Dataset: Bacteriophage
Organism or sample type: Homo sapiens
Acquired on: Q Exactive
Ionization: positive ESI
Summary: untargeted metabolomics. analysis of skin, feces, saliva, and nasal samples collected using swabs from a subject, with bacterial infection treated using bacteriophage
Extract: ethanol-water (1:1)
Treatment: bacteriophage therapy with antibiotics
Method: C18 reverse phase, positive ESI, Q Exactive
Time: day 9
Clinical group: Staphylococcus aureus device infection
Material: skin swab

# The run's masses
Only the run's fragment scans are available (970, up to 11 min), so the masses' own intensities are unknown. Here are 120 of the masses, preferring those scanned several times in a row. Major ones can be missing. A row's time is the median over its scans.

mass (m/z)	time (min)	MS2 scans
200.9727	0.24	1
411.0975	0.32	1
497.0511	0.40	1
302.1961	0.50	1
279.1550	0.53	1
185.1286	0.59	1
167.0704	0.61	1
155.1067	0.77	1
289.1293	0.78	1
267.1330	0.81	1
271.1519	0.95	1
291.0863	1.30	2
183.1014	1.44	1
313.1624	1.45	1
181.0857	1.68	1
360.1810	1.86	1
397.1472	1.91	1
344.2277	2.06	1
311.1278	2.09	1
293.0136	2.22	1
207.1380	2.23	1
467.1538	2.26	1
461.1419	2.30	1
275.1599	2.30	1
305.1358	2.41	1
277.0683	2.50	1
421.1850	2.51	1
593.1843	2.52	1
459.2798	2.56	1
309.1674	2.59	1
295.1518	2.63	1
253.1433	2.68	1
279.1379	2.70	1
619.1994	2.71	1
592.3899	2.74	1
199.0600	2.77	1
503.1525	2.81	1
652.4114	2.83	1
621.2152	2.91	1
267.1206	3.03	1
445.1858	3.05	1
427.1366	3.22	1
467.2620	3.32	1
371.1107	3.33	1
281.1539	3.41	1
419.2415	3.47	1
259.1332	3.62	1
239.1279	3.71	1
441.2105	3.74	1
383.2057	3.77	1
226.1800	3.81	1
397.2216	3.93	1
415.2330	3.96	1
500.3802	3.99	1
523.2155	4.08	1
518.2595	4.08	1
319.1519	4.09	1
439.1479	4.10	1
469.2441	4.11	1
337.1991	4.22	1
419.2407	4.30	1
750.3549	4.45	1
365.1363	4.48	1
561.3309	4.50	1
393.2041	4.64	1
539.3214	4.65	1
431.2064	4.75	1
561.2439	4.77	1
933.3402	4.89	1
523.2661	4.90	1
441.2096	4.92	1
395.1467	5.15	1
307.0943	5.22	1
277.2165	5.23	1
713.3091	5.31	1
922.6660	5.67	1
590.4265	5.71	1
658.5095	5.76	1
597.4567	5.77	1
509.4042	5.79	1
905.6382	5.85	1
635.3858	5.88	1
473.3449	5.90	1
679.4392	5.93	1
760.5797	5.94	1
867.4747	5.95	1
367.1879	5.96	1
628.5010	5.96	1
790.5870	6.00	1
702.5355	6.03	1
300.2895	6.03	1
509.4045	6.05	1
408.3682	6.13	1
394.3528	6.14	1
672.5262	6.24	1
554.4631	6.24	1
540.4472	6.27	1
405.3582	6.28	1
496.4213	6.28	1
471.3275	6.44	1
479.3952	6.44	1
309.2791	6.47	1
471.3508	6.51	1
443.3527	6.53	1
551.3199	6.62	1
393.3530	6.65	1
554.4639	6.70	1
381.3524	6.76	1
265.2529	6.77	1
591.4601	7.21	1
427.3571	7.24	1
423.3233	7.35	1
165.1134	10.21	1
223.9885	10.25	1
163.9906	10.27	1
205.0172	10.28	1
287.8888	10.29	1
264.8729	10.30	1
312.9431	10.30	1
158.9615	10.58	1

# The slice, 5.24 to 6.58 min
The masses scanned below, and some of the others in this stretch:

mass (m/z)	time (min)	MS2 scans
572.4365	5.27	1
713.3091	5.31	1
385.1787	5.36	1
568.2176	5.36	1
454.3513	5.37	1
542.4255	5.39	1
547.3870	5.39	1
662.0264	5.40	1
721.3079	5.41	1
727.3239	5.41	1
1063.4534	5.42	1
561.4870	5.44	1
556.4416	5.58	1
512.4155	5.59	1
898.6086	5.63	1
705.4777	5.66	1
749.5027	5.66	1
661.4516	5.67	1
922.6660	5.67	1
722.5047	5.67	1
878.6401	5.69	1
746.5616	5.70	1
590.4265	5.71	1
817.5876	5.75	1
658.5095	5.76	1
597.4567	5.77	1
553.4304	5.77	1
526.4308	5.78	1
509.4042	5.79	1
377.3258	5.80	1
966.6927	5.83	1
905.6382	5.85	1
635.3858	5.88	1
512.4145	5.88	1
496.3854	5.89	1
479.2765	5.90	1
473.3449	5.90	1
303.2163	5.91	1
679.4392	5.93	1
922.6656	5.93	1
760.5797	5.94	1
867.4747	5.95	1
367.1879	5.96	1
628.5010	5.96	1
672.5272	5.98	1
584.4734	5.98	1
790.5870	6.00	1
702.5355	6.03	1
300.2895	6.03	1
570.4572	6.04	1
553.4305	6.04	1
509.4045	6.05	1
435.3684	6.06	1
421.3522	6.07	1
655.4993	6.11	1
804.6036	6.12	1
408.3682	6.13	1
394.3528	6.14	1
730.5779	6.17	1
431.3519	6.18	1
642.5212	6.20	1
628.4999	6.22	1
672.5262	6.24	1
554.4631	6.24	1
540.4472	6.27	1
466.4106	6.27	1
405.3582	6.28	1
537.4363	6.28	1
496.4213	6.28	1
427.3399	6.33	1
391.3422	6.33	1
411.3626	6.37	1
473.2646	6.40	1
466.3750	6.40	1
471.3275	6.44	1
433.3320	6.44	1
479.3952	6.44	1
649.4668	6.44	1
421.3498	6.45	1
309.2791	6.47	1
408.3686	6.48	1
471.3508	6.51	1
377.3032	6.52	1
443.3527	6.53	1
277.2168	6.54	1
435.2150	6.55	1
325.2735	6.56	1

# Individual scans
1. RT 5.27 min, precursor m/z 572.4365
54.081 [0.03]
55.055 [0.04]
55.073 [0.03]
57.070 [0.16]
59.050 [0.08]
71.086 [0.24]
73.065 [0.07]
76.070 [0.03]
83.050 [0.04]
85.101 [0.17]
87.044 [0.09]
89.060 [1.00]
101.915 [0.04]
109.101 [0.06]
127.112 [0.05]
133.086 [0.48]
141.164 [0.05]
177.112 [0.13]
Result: [M+NH4]+ of C28H58O10; a weak lead is CCCCCCCCCCOCCOCCOCCOCCOCCOCCOCCOCCOCCO or something close to it.
Peaks:
- 177.112 C8H17O4+
- 141.164 C10H21+
- 133.086 C6H13O3+
- 127.112 C8H15O+
- 109.101 C8H13+
- 89.060 C4H9O2+
- 87.044 C4H7O2+
- 85.101 C6H13+
- 73.065 C4H9O+
- 71.086 C5H11+
- 59.050 C3H7O+
- 57.070 C4H9+

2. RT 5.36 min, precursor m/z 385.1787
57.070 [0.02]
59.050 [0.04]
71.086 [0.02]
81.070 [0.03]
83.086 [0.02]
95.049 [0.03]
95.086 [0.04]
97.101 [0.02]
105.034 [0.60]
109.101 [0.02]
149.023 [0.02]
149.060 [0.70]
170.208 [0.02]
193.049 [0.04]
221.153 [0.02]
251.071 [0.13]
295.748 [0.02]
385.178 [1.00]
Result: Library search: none. Formula candidates: C26H25O3+ 0.29. Fragments with one fitting formula: 95.086 C7H11+, 59.050 C3H7O+.

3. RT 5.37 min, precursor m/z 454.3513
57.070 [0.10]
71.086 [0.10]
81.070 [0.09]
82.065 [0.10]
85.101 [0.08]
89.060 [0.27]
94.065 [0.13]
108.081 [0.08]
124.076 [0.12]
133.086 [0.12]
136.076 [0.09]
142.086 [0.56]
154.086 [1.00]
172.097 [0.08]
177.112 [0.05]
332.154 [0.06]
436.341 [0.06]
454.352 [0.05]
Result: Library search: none. Formula: undetermined. Fragments with one fitting formula: 172.097 C8H14NO3+, 154.086 C8H12NO2+, 142.086 C7H12NO2+, 136.076 C8H10NO+, 124.076 C7H10NO+, 108.081 C7H10N+, 94.065 C6H8N+, 89.060 C4H9O2+, 85.101 C6H13+, 82.065 C5H8N+, 81.070 C6H9+, 71.086 C5H11+, 57.070 C4H9+. Commonly read as 89.060 (polyethylene glycol unit), though other structures fit.

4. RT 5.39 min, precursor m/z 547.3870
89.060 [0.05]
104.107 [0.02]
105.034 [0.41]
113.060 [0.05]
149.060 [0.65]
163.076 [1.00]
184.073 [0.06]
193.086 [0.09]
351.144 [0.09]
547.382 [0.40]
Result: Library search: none. Formula candidates: C28H56N2O6P+ 0.81. Assuming C28H56N2O6P+: assigned ions: 193.086 C11H13O3+, 184.073 C5H15NO4P+, 163.076 C10H11O2+, 149.060 C9H9O2+, 113.060 C6H9O2+, 105.034 C7H5O+.

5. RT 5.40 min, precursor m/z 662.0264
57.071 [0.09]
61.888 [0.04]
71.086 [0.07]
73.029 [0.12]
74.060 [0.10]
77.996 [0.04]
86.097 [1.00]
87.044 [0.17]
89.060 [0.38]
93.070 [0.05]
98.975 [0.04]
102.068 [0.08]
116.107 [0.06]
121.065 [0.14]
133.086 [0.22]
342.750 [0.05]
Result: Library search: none. Formula candidates: C26H16NO20+ 0.60. Fragments with one fitting formula: 133.086 C6H13O3+, 121.065 C8H9O+, 116.107 C6H14NO+, 89.060 C4H9O2+, 87.044 C4H7O2+, 86.097 C5H12N+, 74.060 C3H8NO+, 73.029 C3H5O2+, 71.086 C5H11+, 57.071 C4H9+. Commonly read as 133.086 (polyethylene glycol unit), 89.060 (polyethylene glycol unit), 86.097 (leucine or isoleucine immonium), though other structures fit.

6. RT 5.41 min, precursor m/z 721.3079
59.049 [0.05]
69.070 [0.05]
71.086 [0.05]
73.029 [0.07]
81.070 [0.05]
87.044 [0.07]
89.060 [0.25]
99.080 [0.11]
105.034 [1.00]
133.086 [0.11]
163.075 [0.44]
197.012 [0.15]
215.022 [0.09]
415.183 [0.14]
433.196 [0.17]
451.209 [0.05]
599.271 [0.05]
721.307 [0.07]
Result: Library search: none. Formula: undetermined. Fragments with one fitting formula: 133.086 C6H13O3+, 99.080 C6H11O+, 89.060 C4H9O2+, 87.044 C4H7O2+, 73.029 C3H5O2+. Commonly read as 89.060 (polyethylene glycol unit), though other structures fit.

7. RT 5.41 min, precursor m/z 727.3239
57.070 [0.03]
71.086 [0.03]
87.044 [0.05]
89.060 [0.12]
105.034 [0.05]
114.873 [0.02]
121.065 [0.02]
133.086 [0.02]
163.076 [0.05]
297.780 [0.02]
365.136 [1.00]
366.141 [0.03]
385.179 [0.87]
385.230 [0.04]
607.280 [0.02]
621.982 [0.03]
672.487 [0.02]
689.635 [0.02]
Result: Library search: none. Formula candidates: C36H52N2NaO10S+ 0.12. Fragments with one fitting formula: 89.060 C4H9O2+, 87.044 C4H7O2+.

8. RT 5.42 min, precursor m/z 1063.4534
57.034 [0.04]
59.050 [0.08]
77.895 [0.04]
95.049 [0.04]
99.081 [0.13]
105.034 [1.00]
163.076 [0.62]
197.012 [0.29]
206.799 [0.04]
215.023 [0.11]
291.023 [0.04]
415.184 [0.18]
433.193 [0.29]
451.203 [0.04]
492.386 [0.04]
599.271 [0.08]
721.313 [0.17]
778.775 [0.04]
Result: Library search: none. Formula: undetermined. Fragments with one fitting formula: 99.081 C6H11O+, 59.050 C3H7O+.

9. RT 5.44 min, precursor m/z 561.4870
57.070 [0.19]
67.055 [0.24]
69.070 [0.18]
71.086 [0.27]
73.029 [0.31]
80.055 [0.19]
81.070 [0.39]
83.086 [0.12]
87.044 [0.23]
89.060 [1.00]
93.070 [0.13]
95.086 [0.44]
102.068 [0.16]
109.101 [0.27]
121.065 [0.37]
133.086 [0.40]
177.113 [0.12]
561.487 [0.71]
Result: Tentative composition C36H65O4+.
Peaks:
- 561.487 precursor
- 121.065 C8H9O+
- 109.101 C8H13+
- 95.086 C7H11+
- 93.070 C7H9+
- 87.044 C4H7O2+
- 83.086 C6H11+
- 81.070 C6H9+
- 73.029 C3H5O2+
- 71.086 C5H11+
- 69.070 C5H9+
- 67.055 C5H7+
- 57.070 C4H9+

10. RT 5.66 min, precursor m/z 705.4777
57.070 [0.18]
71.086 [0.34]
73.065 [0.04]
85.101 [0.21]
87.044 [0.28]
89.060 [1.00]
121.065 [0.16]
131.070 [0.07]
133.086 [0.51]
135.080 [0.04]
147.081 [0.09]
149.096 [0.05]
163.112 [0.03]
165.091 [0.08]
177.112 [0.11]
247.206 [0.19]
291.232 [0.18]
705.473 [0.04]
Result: [M+H]+ of C37H68O12; a weak lead is CCCCCCCCCc1ccc(OCCOCCOCCOCCOCCOCCOCCOCCOCCOCCOCCO)cc1 or something close to it. Class: Phenol ethers.
Peaks:
- 705.473 precursor
- 291.232 C19H31O2+
- 247.206 C17H27O+
- 177.112 C8H17O4+
- 165.091 C10H13O2+
- 149.096 C10H13O+
- 147.081 C10H11O+
- 133.086 C6H13O3+
- 131.070 C6H11O3+
- 121.065 C8H9O+
- 89.060 C4H9O2+
- 87.044 C4H7O2+
- 85.101 C6H13+
- 73.065 C4H9O+
- 71.086 C5H11+
- 57.070 C4H9+
Possible structures for C37H68O12 [M+H]+ (probability):
- 0.30 CCCCCCCCCc1ccc(OCCOCCOCCOCCOCCOCCOCCOCCOCCOCCOCCO)cc1
- 0.70 none of these

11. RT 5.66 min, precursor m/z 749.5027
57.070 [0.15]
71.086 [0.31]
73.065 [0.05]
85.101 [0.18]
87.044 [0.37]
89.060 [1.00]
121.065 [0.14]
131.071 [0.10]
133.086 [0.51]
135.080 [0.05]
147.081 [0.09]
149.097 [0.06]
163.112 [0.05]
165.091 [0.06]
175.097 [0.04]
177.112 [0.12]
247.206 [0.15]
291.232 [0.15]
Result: [M+H]+ of C39H72O13; a weak lead is CCCCCCCCCc1ccc(OCCOCCOCCOCCOCCOCCOCCOCCOCCOCCOCCOCCO)cc1 or something close to it.
Peaks:
- 291.232 C19H31O2+
- 247.206 C17H27O+
- 177.112 C8H17O4+
- 175.097 C8H15O4+
- 165.091 C10H13O2+
- 163.112 C11H15O+
- 149.097 C10H13O+
- 147.081 C10H11O+
- 135.080 C9H11O+
- 133.086 C6H13O3+
- 131.071 C6H11O3+
- 121.065 C8H9O+
- 89.060 C4H9O2+
- 87.044 C4H7O2+
- 85.101 C6H13+
- 73.065 C4H9O+
- 71.086 C5H11+
- 57.070 C4H9+
Possible structures for C39H72O13 [M+H]+ (probability):
- 0.38 CCCCCCCCCc1ccc(OCCOCCOCCOCCOCCOCCOCCOCCOCCOCCOCCOCCO)cc1
- 0.62 none of these

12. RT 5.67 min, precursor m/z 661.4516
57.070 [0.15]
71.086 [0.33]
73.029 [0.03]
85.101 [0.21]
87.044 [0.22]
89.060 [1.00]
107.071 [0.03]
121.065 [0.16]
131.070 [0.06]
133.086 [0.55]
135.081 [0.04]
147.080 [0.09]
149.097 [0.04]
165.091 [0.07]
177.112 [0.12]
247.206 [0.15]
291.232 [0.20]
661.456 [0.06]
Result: [M+H]+ of C35H64O11; a weak lead is CCCCCCCCCc1ccc(OCCOCCOCCOCCOCCOCCOCCOCCOCCOCCO)cc1 or something close to it. Class: Phenol ethers.
Peaks:
- 661.456 precursor
- 291.232 C19H31O2+
- 247.206 C17H27O+
- 177.112 C8H17O4+
- 165.091 C10H13O2+
- 149.097 C10H13O+
- 147.080 C10H11O+
- 133.086 C6H13O3+
- 131.070 C6H11O3+
- 121.065 C8H9O+
- 89.060 C4H9O2+
- 87.044 C4H7O2+
- 85.101 C6H13+
- 71.086 C5H11+
- 57.070 C4H9+
Possible structures for C35H64O11 [M+H]+ (probability):
- 0.41 CCCCCCCCCc1ccc(OCCOCCOCCOCCOCCOCCOCCOCCOCCOCCO)cc1
- 0.04 CCCCCCCCCc1ccccc1OCCOCCOCCOCCOCCOCCOCCOCCOCCOCCO
- 0.55 none of these

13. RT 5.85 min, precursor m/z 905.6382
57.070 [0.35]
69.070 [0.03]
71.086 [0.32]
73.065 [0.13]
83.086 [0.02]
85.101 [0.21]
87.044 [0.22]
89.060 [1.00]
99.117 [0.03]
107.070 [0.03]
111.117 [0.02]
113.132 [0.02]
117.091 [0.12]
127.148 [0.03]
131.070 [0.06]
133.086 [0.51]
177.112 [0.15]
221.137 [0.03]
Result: Tentative composition C45H93O17+.
Peaks:
- 177.112 C8H17O4+
- 133.086 C6H13O3+
- 131.070 C6H11O3+
- 117.091 C6H13O2+
- 89.060 C4H9O2+
- 87.044 C4H7O2+
- 85.101 C6H13+
- 73.065 C4H9O+
- 71.086 C5H11+
- 57.070 C4H9+

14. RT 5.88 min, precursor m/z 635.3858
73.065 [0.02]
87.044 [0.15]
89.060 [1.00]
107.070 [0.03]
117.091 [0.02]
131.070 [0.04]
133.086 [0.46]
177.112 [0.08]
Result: [M+H]+ of C28H58O15, probably HO-PEG14-OH, OCCOCCOCCOCCOCCOCCOCCOCCOCCOCCOCCOCCOCCOCCO. Class: Organooxygen compounds.
Peaks:
- 177.112 C8H17O4+ from *CCOCCOCCOCCO
- 133.086 C6H13O3+ from *CCOCCOCCO
- 89.060 C4H9O2+ from *CCOCCO
- 87.044 C4H7O2+
Possible structures for C28H58O15 [M+H]+ (probability):
- 0.83 HO-PEG14-OH, OCCOCCOCCOCCOCCOCCOCCOCCOCCOCCOCCOCCOCCOCCO
- 0.17 none of these

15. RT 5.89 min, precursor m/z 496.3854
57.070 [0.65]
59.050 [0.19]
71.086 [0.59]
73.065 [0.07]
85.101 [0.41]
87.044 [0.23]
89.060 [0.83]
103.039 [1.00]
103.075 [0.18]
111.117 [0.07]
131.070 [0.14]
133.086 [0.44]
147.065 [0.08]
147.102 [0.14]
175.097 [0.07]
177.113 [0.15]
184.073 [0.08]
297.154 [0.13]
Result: [M+NH4]+ of C25H50O8; a weak lead is CCCCCCCCCCCCCOCCOCCOCCOCCOCCOCC(=O)O or something close to it. Class: Carboxylic acids and derivatives.
Peaks:
- 297.154 C12H25O8+
- 177.113 C8H17O4+
- 175.097 C8H15O4+
- 147.102 C7H15O3+
- 147.065 C6H11O4+
- 133.086 C6H13O3+
- 131.070 C6H11O3+
- 111.117 C8H15+
- 103.075 C5H11O2+
- 103.039 C4H7O3+
- 89.060 C4H9O2+
- 87.044 C4H7O2+
- 85.101 C6H13+
- 73.065 C4H9O+
- 71.086 C5H11+
- 59.050 C3H7O+
- 57.070 C4H9+

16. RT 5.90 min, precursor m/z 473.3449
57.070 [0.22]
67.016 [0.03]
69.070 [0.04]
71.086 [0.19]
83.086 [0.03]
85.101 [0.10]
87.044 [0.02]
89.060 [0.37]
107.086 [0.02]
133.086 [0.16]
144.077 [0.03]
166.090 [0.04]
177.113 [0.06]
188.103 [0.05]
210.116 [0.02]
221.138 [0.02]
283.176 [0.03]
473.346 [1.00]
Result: Tentative composition C24H50NaO7+.
Peaks:
- 473.346 precursor
- 283.176 C12H27O7+
- 107.086 C8H11+
- 87.044 C4H7O2+
- 85.101 C6H13+
- 83.086 C6H11+
- 71.086 C5H11+
- 69.070 C5H9+
- 67.016 C2H4NaO+
- 57.070 C4H9+
Possible structures for C24H50O7 [M+Na]+ (probability):
- 0.20 CCCCCCCCCCOCCOCCOCCOCCOCCOCCOCC
- 0.19 Hexaethylene glycol monododecyl ether, CCCCCCCCCCCCOCCOCCOCCOCCOCCOCCO
- 0.61 none of these

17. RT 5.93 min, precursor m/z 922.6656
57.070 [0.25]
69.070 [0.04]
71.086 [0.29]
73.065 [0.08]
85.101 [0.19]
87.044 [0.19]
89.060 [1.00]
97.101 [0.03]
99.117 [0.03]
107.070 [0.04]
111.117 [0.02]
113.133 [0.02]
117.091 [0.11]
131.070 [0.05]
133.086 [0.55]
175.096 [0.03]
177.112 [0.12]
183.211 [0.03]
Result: [M+NH4]+ of C45H92O17; a weak lead is CCCCCCCCCCCCCOCCOCCOCCOCCOCCOCCOCCOCCOCCOCCOCCOCCOCCOCCOCCOCCO or something close to it.
Peaks:
- 177.112 C8H17O4+
- 133.086 C6H13O3+
- 131.070 C6H11O3+
- 117.091 C6H13O2+
- 89.060 C4H9O2+
- 87.044 C4H7O2+
- 85.101 C6H13+
- 73.065 C4H9O+
- 71.086 C5H11+
- 69.070 C5H9+
- 57.070 C4H9+
Possible structures for C45H92O17 [M+NH4]+ (probability):
- 0.33 CCCCCCCCCCCCCOCCOCCOCCOCCOCCOCCOCCOCCOCCOCCOCCOCCOCCOCCOCCOCCO
- 0.09 CC(C)CCCCCCCCCCOCCOCCOCCOCCOCCOCCOCCOCCOCCOCCOCCOCCOCCOCCOCCOCCO
- 0.58 none of these

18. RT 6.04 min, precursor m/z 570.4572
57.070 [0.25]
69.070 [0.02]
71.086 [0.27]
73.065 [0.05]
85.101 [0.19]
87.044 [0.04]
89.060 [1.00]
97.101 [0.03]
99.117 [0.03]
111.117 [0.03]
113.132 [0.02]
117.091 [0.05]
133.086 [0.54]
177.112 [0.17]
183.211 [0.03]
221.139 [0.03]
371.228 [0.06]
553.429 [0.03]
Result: [M+NH4]+ of C29H60O9; a weak lead is CCCCCCCCCCCCCOCCOCCOCCOCCOCCOCCOCCOCCO or something close to it. Class: Organooxygen compounds.
Peaks:
- 371.228 C16H35O9+
- 177.112 C8H17O4+
- 133.086 C6H13O3+
- 117.091 C6H13O2+
- 89.060 C4H9O2+
- 87.044 C4H7O2+
- 85.101 C6H13+
- 73.065 C4H9O+
- 71.086 C5H11+
- 57.070 C4H9+
Possible structures for C29H60O9 [M+NH4]+ (probability):
- 0.41 CCCCCCCCCCCCCOCCOCCOCCOCCOCCOCCOCCOCCO
- 0.10 CC(C)CCCCCCCCCCOCCOCCOCCOCCOCCOCCOCCOCCO
- 0.49 none of these

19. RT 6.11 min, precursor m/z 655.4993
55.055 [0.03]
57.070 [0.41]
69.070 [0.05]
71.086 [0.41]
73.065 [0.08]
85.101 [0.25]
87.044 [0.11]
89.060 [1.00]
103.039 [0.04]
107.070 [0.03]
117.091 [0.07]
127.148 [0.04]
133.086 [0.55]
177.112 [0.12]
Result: [M+H]+ of C34H70O11; a weak lead is CCCCCCCCCCCCCCOCCOCCOCCOCCOCCOCCOCCOCCOCCOCCO or something close to it. Class: Organooxygen compounds.
Peaks:
- 177.112 C8H17O4+
- 133.086 C6H13O3+
- 127.148 C9H19+
- 117.091 C6H13O2+
- 103.039 C4H7O3+
- 89.060 C4H9O2+
- 87.044 C4H7O2+
- 85.101 C6H13+
- 73.065 C4H9O+
- 71.086 C5H11+
- 69.070 C5H9+
- 57.070 C4H9+

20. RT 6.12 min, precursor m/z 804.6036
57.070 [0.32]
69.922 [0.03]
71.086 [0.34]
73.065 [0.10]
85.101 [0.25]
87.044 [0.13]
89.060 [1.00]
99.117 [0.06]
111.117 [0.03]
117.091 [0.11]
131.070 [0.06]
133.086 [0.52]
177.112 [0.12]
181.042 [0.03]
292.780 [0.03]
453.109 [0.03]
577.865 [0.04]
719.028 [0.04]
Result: [M+NH4]+ of C40H82O14; a weak lead is CCCCCCCCCCCCCCOCCOCCOCCOCCOCCOCCOCCOCCOCCOCCOCCOCCOCCO or something close to it. Class: Organooxygen compounds.
Peaks:
- 177.112 C8H17O4+
- 133.086 C6H13O3+
- 131.070 C6H11O3+
- 117.091 C6H13O2+
- 99.117 C7H15+
- 89.060 C4H9O2+
- 87.044 C4H7O2+
- 85.101 C6H13+
- 73.065 C4H9O+
- 71.086 C5H11+
- 57.070 C4H9+

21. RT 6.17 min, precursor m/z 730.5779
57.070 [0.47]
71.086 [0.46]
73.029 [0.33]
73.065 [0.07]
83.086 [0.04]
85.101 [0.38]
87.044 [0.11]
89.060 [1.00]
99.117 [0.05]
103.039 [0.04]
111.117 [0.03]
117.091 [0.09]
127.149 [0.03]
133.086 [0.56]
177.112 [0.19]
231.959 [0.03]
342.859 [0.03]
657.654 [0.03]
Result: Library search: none. Formula: undetermined. Fragments with one fitting formula: 133.086 C6H13O3+, 117.091 C6H13O2+, 89.060 C4H9O2+, 87.044 C4H7O2+, 85.101 C6H13+, 73.065 C4H9O+, 73.029 C3H5O2+, 71.086 C5H11+, 57.070 C4H9+. Commonly read as 133.086 (polyethylene glycol unit), 89.060 (polyethylene glycol unit), though other structures fit.

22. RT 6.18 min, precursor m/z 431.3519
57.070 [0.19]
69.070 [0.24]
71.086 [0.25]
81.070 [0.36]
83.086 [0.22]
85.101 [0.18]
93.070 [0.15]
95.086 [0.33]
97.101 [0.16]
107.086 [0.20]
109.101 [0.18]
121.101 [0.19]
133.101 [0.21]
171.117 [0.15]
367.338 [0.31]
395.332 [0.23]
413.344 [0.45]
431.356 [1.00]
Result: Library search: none. Formula: undetermined. Mass differences fit 2 H2O to 395.332. Fragments with one fitting formula: 171.117 C13H15+, 133.101 C10H13+, 121.101 C9H13+, 109.101 C8H13+, 107.086 C8H11+, 97.101 C7H13+, 95.086 C7H11+, 93.070 C7H9+, 85.101 C6H13+, 83.086 C6H11+, 81.070 C6H9+, 71.086 C5H11+, 69.070 C5H9+, 57.070 C4H9+.

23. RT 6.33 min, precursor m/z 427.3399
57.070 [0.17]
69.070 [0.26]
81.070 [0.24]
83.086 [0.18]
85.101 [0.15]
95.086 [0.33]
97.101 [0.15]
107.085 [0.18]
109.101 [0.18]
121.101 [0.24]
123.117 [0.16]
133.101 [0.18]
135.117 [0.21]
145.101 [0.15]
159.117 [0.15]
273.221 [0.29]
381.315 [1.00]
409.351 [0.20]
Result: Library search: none. Formula: undetermined. Fragments with one fitting formula: 159.117 C12H15+, 145.101 C11H13+, 135.117 C10H15+, 133.101 C10H13+, 123.117 C9H15+, 121.101 C9H13+, 109.101 C8H13+, 107.085 C8H11+, 97.101 C7H13+, 95.086 C7H11+, 85.101 C6H13+, 83.086 C6H11+, 81.070 C6H9+, 69.070 C5H9+, 57.070 C4H9+.

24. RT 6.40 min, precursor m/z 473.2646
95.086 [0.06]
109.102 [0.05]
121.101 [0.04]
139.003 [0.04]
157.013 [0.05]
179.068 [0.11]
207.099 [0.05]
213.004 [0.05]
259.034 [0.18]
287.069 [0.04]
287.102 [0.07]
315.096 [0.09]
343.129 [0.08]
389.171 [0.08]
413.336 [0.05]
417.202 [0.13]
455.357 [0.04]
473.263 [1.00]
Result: C22H43NaO7P+; most likely C22H43O7P as [M+Na]+. No structure assigned.
Peaks:
- 473.263 precursor
- 417.202 C18H35NaO7P+ (C4H8 lost)
- 389.171 C16H31NaO7P+ (C6H12 lost)
- 343.129 C14H25NaO6P+
- 315.096 C12H21NaO6P+
- 287.102 C11H21NaO5P+
- 259.034 C8H13NaO6P+
- 207.099 C10H16NaO3+
- 179.068 C8H12NaO3+
- 121.101 C9H13+
- 109.102 C8H13+
- 95.086 C7H11+

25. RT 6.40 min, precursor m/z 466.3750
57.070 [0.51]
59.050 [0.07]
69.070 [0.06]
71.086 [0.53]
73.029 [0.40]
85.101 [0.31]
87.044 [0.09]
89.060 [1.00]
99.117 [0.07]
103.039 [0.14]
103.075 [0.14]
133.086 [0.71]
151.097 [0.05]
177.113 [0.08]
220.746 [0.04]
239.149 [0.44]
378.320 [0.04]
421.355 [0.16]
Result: C24H52NO7+; most likely C24H48O7 as [M+NH4]+. No structure assigned. Class: Carboxylic acids and derivatives.
Peaks:
- 421.355 C23H49O6+ (CH3NO lost)
- 239.149 C10H23O6+
- 151.097 C6H15O4+
- 103.075 C5H11O2+
- 103.039 C4H7O3+
- 99.117 C7H15+
- 87.044 C4H7O2+
- 85.101 C6H13+
- 73.029 C3H5O2+
- 71.086 C5H11+
- 69.070 C5H9+
- 59.050 C3H7O+
- 57.070 C4H9+
Possible structures for C24H48O7 [M+NH4]+ (probability):
- 0.07 CCCCCCCCCCCCCC(=O)OCCOCCOCCOCCOCCO
- 0.07 CCCCCCCCCCCCCOCCOCCOCCOCCOCCOC=O (in silico)
- 0.04 CCCCCCCCCCCCOCCOCCOCCOCCOCCOC(C)=O
- 0.82 none of these

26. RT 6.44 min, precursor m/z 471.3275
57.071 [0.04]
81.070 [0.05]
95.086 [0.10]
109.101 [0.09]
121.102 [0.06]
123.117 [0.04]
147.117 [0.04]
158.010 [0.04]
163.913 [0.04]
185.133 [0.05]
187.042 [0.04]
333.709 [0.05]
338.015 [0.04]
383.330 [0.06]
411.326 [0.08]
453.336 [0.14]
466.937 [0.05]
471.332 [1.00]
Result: Tentative composition C24H48NaO7+. Another ion of the same compound would help confirm this.

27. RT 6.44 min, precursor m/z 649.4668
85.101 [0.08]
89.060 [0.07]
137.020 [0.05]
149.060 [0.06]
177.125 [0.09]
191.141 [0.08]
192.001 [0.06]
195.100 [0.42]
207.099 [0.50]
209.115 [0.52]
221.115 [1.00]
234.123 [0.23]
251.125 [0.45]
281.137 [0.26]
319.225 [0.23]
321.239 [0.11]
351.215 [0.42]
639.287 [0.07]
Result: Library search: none. Formula: undetermined. Fragments with one fitting formula: 89.060 C4H9O2+, 85.101 C6H13+.

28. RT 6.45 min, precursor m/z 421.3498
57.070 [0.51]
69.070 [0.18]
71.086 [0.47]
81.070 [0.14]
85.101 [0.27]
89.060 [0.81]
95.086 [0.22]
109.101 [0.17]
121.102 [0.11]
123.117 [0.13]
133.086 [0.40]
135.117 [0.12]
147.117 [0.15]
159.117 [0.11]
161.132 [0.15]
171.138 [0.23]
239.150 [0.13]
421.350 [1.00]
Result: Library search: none. Formula: undetermined. Fragments with one fitting formula: 171.138 C10H19O2+, 161.132 C12H17+, 159.117 C12H15+, 147.117 C11H15+, 135.117 C10H15+, 133.086 C6H13O3+, 123.117 C9H15+, 121.102 C9H13+, 109.101 C8H13+, 95.086 C7H11+, 89.060 C4H9O2+, 85.101 C6H13+, 81.070 C6H9+, 71.086 C5H11+, 69.070 C5H9+, 57.070 C4H9+. Commonly read as 133.086 (polyethylene glycol unit), 89.060 (polyethylene glycol unit), though other structures fit.

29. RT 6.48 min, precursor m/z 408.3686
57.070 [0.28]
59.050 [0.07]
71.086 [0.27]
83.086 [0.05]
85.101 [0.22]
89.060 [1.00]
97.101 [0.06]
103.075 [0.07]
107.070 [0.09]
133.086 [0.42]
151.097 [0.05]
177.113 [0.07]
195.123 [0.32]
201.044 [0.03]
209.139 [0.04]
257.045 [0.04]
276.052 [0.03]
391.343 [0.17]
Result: [M+NH4]+ of C22H46O5; a weak lead is 2-[2-[2-(2-tetradecoxyethoxy)ethoxy]ethoxy]ethanol, CCCCCCCCCCCCCCOCCOCCOCCOCCO or something close to it. Class: Organooxygen compounds.
Peaks:
- 391.343 C22H47O5+ (NH3 lost)
- 209.139 C9H21O5+
- 195.123 C8H19O5+
- 151.097 C6H15O4+
- 107.070 C4H11O3+
- 103.075 C5H11O2+
- 97.101 C7H13+
- 85.101 C6H13+
- 83.086 C6H11+
- 71.086 C5H11+
- 59.050 C3H7O+
- 57.070 C4H9+

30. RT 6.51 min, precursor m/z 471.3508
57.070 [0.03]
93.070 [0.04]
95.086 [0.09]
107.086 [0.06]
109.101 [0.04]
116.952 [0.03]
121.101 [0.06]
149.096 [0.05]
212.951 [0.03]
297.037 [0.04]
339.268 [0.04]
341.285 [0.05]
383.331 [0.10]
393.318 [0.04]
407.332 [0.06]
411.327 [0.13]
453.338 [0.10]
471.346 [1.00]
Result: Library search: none. Formula: undetermined. Fragments with one fitting formula: 149.096 C10H13O+, 121.101 C9H13+, 109.101 C8H13+, 107.086 C8H11+, 95.086 C7H11+, 93.070 C7H9+, 57.070 C4H9+.

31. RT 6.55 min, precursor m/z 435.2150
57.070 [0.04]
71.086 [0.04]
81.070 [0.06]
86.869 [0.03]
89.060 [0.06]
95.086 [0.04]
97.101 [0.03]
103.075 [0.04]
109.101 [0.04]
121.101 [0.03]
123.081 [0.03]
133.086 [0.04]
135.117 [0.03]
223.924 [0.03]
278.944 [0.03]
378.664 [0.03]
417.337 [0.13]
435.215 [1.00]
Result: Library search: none. Formula: undetermined. Fragments with one fitting formula: 135.117 C10H15+, 133.086 C6H13O3+, 123.081 C8H11O+, 121.101 C9H13+, 109.101 C8H13+, 103.075 C5H11O2+, 97.101 C7H13+, 95.086 C7H11+, 89.060 C4H9O2+, 81.070 C6H9+, 71.086 C5H11+, 57.070 C4H9+. Commonly read as 133.086 (polyethylene glycol unit), 89.060 (polyethylene glycol unit), though other structures fit.

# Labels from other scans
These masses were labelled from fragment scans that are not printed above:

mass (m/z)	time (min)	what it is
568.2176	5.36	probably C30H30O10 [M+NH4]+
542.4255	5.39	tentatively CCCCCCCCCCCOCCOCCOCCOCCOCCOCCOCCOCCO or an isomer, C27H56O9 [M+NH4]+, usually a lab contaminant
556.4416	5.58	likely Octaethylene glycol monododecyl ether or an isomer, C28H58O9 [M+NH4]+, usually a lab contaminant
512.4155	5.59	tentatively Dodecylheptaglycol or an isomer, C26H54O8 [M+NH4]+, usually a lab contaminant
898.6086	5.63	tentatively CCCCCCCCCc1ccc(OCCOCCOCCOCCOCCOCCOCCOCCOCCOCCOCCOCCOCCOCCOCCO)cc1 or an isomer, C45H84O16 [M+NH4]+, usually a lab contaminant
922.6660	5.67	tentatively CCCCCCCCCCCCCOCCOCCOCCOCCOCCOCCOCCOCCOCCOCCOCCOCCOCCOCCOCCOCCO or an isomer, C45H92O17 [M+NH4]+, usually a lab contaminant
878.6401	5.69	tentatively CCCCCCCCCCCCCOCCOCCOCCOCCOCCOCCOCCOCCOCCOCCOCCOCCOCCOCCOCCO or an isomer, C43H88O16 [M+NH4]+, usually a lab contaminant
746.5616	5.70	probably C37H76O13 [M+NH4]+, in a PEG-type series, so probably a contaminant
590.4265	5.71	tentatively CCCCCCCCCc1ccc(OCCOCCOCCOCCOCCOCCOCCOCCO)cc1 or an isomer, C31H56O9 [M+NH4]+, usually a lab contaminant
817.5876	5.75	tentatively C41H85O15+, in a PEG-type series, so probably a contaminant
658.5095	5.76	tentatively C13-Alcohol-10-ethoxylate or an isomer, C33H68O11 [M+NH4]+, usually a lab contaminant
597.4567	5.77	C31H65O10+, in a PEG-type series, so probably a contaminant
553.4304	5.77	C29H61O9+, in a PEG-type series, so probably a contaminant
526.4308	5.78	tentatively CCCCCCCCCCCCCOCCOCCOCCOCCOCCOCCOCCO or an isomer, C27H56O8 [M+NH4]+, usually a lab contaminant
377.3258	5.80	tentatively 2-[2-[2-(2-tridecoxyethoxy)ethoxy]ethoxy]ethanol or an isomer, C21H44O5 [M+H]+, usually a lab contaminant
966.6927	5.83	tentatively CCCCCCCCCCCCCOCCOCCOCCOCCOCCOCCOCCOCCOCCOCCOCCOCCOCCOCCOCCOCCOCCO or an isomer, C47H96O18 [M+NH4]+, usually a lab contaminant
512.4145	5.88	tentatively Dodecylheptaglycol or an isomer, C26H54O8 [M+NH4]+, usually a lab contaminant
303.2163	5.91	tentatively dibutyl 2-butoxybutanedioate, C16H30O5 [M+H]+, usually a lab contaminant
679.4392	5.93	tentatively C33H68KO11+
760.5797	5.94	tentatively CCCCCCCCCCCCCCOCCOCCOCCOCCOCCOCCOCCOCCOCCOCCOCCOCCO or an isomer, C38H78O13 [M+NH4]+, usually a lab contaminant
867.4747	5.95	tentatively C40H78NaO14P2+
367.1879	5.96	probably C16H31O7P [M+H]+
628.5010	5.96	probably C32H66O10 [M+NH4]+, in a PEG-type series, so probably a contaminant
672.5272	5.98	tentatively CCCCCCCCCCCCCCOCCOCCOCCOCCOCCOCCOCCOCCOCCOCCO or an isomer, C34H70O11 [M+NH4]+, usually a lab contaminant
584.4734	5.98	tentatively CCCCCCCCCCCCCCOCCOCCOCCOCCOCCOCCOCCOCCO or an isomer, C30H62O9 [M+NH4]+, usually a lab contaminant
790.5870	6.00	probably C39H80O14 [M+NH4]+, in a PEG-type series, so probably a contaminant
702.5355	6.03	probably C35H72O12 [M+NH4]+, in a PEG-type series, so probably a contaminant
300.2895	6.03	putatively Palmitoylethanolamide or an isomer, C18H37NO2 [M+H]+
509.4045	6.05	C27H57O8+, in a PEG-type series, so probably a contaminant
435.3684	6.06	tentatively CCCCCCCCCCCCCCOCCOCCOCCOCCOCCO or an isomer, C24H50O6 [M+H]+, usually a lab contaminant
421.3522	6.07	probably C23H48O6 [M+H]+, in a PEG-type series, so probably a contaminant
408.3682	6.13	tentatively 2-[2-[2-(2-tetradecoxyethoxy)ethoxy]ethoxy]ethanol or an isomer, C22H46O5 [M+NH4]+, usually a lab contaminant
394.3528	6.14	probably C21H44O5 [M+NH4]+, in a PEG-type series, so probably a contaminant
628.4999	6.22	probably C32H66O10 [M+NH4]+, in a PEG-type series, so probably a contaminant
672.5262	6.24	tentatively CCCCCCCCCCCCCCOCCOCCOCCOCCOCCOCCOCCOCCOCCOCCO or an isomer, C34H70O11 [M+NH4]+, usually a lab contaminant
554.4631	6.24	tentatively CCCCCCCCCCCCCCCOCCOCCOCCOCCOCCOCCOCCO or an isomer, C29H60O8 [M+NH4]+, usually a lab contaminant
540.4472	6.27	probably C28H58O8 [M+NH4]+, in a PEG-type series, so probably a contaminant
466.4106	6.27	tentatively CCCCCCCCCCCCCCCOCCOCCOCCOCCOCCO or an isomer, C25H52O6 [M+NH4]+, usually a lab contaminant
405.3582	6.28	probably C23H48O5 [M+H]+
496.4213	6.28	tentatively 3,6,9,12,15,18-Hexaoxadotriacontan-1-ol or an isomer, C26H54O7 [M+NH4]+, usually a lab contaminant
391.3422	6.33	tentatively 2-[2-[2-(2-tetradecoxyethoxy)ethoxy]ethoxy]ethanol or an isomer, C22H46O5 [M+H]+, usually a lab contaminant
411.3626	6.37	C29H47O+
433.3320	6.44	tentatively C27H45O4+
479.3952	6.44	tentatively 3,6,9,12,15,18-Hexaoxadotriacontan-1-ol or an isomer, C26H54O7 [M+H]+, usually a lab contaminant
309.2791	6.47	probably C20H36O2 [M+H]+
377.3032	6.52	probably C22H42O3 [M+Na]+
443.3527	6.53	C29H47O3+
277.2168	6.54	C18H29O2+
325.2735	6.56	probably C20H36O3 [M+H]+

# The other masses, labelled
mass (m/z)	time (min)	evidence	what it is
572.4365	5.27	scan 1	tentatively CCCCCCCCCCOCCOCCOCCOCCOCCOCCOCCOCCOCCO or an isomer, C28H58O10 [M+NH4]+, usually a lab contaminant
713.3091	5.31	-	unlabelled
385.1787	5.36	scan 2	unlabelled
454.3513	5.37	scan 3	unlabelled
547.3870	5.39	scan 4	unlabelled
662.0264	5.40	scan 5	unlabelled
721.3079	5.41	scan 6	unlabelled
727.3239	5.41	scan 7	unlabelled
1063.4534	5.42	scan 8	unlabelled
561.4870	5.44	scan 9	tentatively C36H65O4+
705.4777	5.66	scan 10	tentatively CCCCCCCCCc1ccc(OCCOCCOCCOCCOCCOCCOCCOCCOCCOCCOCCO)cc1 or an isomer, C37H68O12 [M+H]+, usually a lab contaminant
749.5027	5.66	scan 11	tentatively CCCCCCCCCc1ccc(OCCOCCOCCOCCOCCOCCOCCOCCOCCOCCOCCOCCO)cc1 or an isomer, C39H72O13 [M+H]+, usually a lab contaminant
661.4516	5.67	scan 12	tentatively CCCCCCCCCc1ccc(OCCOCCOCCOCCOCCOCCOCCOCCOCCOCCO)cc1 or an isomer, C35H64O11 [M+H]+, usually a lab contaminant
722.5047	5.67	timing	probably [M+NH4]+ of the molecule that gives 705.4777 (C37H68O12), usually a lab contaminant
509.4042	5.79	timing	probably [M+H]+ of the molecule that gives 526.4308 (tentatively CCCCCCCCCCCCCOCCOCCOCCOCCOCCOCCOCCO or an isomer), usually a lab contaminant
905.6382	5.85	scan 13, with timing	probably [M+H]+ of the molecule that gives 922.6656 (C45H92O17), usually a lab contaminant
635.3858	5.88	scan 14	likely HO-PEG14-OH, C28H58O15 [M+H]+, usually a lab contaminant
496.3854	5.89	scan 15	tentatively CCCCCCCCCCCCCOCCOCCOCCOCCOCCOCC(=O)O or an isomer, C25H50O8 [M+NH4]+, usually a lab contaminant
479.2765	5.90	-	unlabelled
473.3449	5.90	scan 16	tentatively C24H50NaO7+
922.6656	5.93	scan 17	tentatively CCCCCCCCCCCCCOCCOCCOCCOCCOCCOCCOCCOCCOCCOCCOCCOCCOCCOCCOCCOCCO or an isomer, C45H92O17 [M+NH4]+, usually a lab contaminant
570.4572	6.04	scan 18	tentatively CCCCCCCCCCCCCOCCOCCOCCOCCOCCOCCOCCOCCO or an isomer, C29H60O9 [M+NH4]+, usually a lab contaminant
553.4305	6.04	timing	probably [M+H]+ of the molecule that gives 570.4572 (tentatively CCCCCCCCCCCCCOCCOCCOCCOCCOCCOCCOCCOCCO or an isomer), usually a lab contaminant
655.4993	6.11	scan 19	tentatively CCCCCCCCCCCCCCOCCOCCOCCOCCOCCOCCOCCOCCOCCOCCO or an isomer, C34H70O11 [M+H]+, usually a lab contaminant
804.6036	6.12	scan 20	tentatively CCCCCCCCCCCCCCOCCOCCOCCOCCOCCOCCOCCOCCOCCOCCOCCOCCOCCO or an isomer, C40H82O14 [M+NH4]+, usually a lab contaminant
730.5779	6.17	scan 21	unlabelled
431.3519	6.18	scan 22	unlabelled
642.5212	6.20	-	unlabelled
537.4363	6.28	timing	probably [M+H]+ of the molecule that gives 554.4631 (tentatively CCCCCCCCCCCCCCCOCCOCCOCCOCCOCCOCCOCCO or an isomer), usually a lab contaminant
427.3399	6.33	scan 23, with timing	probably [M+Na]+ of the molecule that gives 405.3582 (C23H48O5)
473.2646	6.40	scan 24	probably C22H43O7P [M+Na]+
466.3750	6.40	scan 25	probably C24H48O7 [M+NH4]+
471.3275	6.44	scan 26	tentatively C24H48NaO7+
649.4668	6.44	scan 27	unlabelled
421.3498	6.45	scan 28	unlabelled
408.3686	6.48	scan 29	tentatively 2-[2-[2-(2-tetradecoxyethoxy)ethoxy]ethoxy]ethanol or an isomer, C22H46O5 [M+NH4]+, usually a lab contaminant
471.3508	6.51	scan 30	unlabelled
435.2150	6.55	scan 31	unlabelled

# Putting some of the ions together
- At 5.66 min, 2 masses probably come from one molecule, tentatively CCCCCCCCCc1ccc(OCCOCCOCCOCCOCCOCCOCCOCCOCCOCCOCCO)cc1 or an isomer (C37H68O12), usually a lab contaminant: 705.4777 [M+H]+ and 722.5047 [M+NH4]+.
- At 5.78 min, 2 masses probably come from one molecule, tentatively CCCCCCCCCCCCCOCCOCCOCCOCCOCCOCCOCCO or an isomer (C27H56O8), usually a lab contaminant: 526.4308 [M+NH4]+ and 509.4042 [M+H]+.
- At 5.93 min, 2 masses probably come from one molecule, tentatively CCCCCCCCCCCCCOCCOCCOCCOCCOCCOCCOCCOCCOCCOCCOCCOCCOCCOCCOCCOCCO or an isomer (C45H92O17), usually a lab contaminant: 922.6656 [M+NH4]+ and 905.6382 [M+H]+.
- At 6.04 min, 2 masses probably come from one molecule, tentatively CCCCCCCCCCCCCOCCOCCOCCOCCOCCOCCOCCOCCO or an isomer (C29H60O9), usually a lab contaminant: 570.4572 [M+NH4]+ and 553.4305 [M+H]+.
- At 6.24 min, 2 masses probably come from one molecule, tentatively CCCCCCCCCCCCCCCOCCOCCOCCOCCOCCOCCOCCO or an isomer (C29H60O8), usually a lab contaminant: 554.4631 [M+NH4]+ and 537.4363 [M+H]+.
- At 6.28 min, 2 masses probably come from one molecule, C23H48O5: 405.3582 [M+H]+ and 427.3399 [M+Na]+.